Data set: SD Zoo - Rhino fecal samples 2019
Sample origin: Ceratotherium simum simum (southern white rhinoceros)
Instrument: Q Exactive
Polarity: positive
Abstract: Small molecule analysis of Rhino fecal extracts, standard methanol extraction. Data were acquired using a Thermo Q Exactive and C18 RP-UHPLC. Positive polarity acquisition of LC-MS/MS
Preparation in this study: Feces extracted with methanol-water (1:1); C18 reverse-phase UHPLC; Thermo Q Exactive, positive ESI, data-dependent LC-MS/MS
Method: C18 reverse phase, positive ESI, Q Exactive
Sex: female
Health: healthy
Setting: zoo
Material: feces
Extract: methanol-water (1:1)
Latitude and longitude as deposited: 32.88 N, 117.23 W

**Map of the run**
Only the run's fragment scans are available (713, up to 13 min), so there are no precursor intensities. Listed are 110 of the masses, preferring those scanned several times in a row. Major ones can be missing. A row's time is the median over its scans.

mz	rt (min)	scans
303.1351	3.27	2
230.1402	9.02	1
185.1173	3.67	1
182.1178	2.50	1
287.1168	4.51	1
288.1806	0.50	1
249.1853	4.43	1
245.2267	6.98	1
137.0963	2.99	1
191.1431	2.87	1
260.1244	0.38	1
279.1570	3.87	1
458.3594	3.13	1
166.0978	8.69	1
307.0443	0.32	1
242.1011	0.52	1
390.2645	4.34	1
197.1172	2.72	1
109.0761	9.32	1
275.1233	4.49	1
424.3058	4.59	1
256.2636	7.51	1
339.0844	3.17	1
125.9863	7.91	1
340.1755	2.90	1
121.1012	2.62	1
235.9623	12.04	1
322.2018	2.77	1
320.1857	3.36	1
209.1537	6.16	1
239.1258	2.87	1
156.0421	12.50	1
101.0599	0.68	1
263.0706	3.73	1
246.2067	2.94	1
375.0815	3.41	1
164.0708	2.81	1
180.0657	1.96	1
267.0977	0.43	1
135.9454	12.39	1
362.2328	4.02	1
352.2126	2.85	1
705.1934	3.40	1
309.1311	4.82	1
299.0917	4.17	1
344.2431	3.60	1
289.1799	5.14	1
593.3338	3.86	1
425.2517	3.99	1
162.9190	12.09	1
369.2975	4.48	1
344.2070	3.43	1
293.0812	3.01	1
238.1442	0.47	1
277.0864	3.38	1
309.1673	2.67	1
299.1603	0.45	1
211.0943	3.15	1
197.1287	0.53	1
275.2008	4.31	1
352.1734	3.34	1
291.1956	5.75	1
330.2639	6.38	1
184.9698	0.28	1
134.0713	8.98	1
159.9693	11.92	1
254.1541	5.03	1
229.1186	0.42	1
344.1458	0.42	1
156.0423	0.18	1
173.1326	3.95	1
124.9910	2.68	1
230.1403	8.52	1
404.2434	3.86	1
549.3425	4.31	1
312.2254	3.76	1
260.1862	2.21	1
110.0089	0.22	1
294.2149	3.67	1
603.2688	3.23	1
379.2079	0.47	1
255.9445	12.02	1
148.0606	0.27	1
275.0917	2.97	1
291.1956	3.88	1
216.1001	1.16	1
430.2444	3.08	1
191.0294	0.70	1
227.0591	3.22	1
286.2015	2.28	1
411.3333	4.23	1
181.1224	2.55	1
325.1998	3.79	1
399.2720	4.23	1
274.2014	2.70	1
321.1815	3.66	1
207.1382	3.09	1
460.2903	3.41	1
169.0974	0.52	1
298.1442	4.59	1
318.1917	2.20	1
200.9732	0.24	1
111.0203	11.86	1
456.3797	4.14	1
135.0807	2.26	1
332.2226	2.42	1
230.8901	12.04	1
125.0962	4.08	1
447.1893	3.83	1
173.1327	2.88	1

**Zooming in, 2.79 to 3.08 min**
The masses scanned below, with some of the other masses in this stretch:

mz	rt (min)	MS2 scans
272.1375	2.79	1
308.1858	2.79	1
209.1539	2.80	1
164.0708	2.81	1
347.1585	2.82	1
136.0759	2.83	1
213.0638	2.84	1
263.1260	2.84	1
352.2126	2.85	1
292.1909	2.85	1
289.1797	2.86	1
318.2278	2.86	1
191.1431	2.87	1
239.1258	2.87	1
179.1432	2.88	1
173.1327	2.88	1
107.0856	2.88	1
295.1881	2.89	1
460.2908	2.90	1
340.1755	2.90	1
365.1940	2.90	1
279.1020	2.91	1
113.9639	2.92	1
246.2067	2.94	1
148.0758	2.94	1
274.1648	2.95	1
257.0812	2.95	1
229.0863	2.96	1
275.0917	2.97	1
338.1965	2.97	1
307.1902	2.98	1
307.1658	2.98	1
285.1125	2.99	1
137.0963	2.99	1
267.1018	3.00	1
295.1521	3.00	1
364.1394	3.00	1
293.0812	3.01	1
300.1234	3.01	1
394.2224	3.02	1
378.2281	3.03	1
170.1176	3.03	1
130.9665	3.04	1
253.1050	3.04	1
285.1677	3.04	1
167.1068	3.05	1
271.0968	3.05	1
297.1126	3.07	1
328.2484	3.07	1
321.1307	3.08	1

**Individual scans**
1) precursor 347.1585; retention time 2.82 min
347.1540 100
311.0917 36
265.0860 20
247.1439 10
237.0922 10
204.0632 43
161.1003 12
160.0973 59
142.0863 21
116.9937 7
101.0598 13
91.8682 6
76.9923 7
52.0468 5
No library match. No confident formula. Low-mass fragments fit 160.0973 C7H14NO3+, 142.0863 C7H12NO2+, 101.0598 C5H9O2+.

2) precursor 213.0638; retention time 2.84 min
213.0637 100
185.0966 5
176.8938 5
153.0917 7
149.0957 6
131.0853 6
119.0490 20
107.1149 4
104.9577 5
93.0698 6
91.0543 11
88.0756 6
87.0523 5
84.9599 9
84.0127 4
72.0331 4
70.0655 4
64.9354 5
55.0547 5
The ion is C10H10N2NaO2+. Another ion of the same compound would help confirm this.

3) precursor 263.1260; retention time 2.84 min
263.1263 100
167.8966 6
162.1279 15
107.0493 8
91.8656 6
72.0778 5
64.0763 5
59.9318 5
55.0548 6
Best ion formula, uncertain: C13H20NaO4+. This scan alone may not settle the call.

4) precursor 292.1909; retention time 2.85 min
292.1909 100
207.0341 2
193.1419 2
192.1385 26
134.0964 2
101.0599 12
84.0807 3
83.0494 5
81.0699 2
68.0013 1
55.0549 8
The ion is C17H26NO3+.

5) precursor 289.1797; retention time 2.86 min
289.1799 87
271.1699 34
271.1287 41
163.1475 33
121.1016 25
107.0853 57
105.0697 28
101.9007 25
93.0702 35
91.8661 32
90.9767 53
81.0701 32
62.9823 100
Best ion formula, uncertain: C18H25O3+.

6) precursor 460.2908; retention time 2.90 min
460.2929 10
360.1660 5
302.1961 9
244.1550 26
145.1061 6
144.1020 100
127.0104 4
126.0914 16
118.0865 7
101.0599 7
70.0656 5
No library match. Formula candidates: C23H42NO8+ 0.86. Under C23H42NO8+: assigned ions: 360.1660 C16H26NO8+, 302.1961 C15H28NO5+, 244.1550 C12H22NO4+, 101.0599 C5H9O2+.

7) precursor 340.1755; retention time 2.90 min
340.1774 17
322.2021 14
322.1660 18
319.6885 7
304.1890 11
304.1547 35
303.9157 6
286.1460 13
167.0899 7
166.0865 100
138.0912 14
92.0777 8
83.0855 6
Ion C17H26NO6+, likely [M+H]+ of C17H25NO6; structure open.
Possible structures for C17H25NO6 [M+H]+ (probability): 0.16 CC(OC(=O)C(C)(C)C)OC(=O)C(C)(N)Cc1ccc(O)c(O)c1 | 0.84 not listed

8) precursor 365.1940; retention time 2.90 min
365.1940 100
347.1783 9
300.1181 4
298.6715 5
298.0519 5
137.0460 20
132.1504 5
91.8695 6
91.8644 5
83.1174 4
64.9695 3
Best ion formula, uncertain: C18H30NaO6+. This scan alone may not settle the call.

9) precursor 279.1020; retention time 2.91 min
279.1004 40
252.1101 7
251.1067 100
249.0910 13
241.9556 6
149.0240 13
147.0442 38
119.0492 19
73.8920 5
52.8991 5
Assigned product ions: 251.1067 C17H15O2+, 147.0442 C9H7O2+, 119.0492 C8H7O+. The ion is C18H15O3+.

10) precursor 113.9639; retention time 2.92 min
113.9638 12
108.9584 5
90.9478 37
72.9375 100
Likely iron adduct ion: FeC2H4NO+.

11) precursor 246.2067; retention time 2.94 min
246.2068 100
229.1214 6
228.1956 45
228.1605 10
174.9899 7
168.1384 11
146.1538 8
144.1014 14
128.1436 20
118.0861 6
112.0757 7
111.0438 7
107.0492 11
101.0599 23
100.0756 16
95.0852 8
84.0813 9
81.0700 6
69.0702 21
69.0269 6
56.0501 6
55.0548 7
Assigned product ions: 228.1956 C13H26NO2+, 101.0599 C5H9O2+, 69.0702 C5H9+. Ion C13H28NO3+, likely [M+H]+ of C13H27NO3; structure open.

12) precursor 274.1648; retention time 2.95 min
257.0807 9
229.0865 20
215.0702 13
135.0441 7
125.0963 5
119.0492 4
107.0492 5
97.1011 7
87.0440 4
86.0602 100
Ion C13H24NO5+, likely [M+H]+ of C13H23NO5; structure open.
Possible structures for C13H23NO5 [M+H]+ (probability): 0.22 9-(3-carboxypropylamino)-9-oxononanoic acid, O=C(O)CCCCCCCC(=O)NCCCC(=O)O (in silico) | 0.78 not listed

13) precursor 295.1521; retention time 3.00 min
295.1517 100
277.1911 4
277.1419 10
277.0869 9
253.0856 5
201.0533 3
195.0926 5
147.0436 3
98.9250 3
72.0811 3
Best ion formula, uncertain: C14H24NaO5+. Another ion of the same compound would help confirm this.

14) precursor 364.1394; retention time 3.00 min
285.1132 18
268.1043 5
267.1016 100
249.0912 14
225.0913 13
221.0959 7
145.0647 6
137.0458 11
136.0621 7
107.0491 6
The ion is C18H22NO7+. This scan alone may not settle the call.

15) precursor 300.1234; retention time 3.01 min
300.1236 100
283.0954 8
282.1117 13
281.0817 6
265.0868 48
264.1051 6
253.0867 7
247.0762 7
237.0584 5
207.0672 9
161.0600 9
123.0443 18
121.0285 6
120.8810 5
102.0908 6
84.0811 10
Fragment formulas: 265.0868 C17H13O3+, 253.0867 C16H13O3+, 247.0762 C17H11O2+, 161.0600 C10H9O2+, 123.0443 C7H7O2+, 84.0811 C5H10N+. The ion is C17H18NO4+.

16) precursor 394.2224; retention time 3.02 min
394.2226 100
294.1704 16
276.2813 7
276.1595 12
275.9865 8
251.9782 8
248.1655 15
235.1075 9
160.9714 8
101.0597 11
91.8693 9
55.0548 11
Best ion formula, uncertain: C21H32NO6+.
Possible structures for C21H31NO6 [M+H]+ (probability): 0.12 COc1ccc(CCC2(C(=O)O)CCCCN2C(=O)OC(C)(C)C)cc1OC | 0.88 not listed

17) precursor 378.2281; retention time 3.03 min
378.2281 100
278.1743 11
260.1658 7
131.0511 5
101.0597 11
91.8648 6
Best ion formula, uncertain: C21H32NO5+.

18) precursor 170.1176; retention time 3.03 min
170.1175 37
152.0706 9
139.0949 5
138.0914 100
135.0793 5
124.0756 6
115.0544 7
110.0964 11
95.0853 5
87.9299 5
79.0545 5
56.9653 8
Ion C9H16NO2+, likely [M+H]+ of C9H15NO2; structure open.

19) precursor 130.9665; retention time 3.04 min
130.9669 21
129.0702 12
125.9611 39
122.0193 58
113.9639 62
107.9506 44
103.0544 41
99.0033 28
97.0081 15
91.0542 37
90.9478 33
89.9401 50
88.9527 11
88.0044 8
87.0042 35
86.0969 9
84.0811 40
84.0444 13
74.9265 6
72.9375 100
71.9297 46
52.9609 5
Likely iron adduct ion: FeC2H5NO2+.

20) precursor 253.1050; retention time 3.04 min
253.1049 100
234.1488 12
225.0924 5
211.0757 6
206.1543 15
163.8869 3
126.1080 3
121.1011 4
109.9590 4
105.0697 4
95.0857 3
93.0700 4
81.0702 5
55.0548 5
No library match. No confident formula. Low-mass fragments fit 121.1011 C9H13+, 105.0697 C8H9+, 95.0857 C7H11+, 93.0700 C7H9+, 81.0702 C6H9+.

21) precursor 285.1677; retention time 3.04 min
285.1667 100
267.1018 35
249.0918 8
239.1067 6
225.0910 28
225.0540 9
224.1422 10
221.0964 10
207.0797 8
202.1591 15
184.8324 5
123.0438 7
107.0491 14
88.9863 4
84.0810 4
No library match. No confident formula. Low-mass fragments fit 123.0438 C7H7O2+, 107.0491 C7H7O+, 84.0810 C5H10N+.

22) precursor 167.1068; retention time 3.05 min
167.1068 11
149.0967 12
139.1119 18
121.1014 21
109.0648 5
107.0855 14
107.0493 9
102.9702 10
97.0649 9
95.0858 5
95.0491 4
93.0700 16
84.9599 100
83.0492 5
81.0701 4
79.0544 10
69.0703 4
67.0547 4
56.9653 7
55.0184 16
The ion is C10H15O2+.

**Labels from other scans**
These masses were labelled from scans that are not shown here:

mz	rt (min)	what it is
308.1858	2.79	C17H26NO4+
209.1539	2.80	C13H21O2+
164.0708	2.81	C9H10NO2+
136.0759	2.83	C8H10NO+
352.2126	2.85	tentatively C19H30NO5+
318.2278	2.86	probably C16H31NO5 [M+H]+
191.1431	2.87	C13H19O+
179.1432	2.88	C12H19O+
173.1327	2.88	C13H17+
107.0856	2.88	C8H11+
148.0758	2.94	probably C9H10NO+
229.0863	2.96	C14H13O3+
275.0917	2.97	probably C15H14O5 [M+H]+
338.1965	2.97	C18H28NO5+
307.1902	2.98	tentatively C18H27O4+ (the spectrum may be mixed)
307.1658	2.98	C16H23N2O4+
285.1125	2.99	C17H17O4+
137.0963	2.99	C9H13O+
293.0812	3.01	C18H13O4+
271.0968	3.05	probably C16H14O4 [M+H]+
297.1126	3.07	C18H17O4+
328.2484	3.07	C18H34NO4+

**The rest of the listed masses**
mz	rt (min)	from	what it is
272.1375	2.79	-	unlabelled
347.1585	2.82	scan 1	unlabelled
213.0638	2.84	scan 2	probably C10H10N2NaO2+
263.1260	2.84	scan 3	tentatively C13H20NaO4+
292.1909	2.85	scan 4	C17H26NO3+
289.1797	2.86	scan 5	tentatively C18H25O3+
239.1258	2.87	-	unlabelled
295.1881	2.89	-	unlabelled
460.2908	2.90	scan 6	unlabelled
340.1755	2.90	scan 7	probably C17H25NO6 [M+H]+
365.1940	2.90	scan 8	tentatively C18H30NaO6+
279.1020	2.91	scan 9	C18H15O3+
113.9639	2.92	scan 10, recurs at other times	probably an iron adduct ion (perhaps background, or a peak's tail)
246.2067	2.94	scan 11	probably C13H27NO3 [M+H]+
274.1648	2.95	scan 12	probably C13H23NO5 [M+H]+
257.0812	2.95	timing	probably [M+H-H2O]+ of the molecule that gives 275.0917 (C15H14O5)
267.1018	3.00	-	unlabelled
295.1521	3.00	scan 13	tentatively C14H24NaO5+
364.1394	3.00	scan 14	probably C18H22NO7+
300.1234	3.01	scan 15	C17H18NO4+
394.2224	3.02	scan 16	tentatively C21H32NO6+
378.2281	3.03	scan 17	tentatively C21H32NO5+
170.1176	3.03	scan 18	probably C9H15NO2 [M+H]+
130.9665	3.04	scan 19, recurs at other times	probably an iron adduct ion (perhaps background, or a peak's tail)
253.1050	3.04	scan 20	unlabelled
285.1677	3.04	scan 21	unlabelled
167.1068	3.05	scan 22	probably C10H15O2+
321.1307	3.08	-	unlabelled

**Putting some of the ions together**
- At 2.97 min, 2 masses probably come from one molecule, C15H14O5: 275.0917 [M+H]+ and 257.0812 [M+H-H2O]+.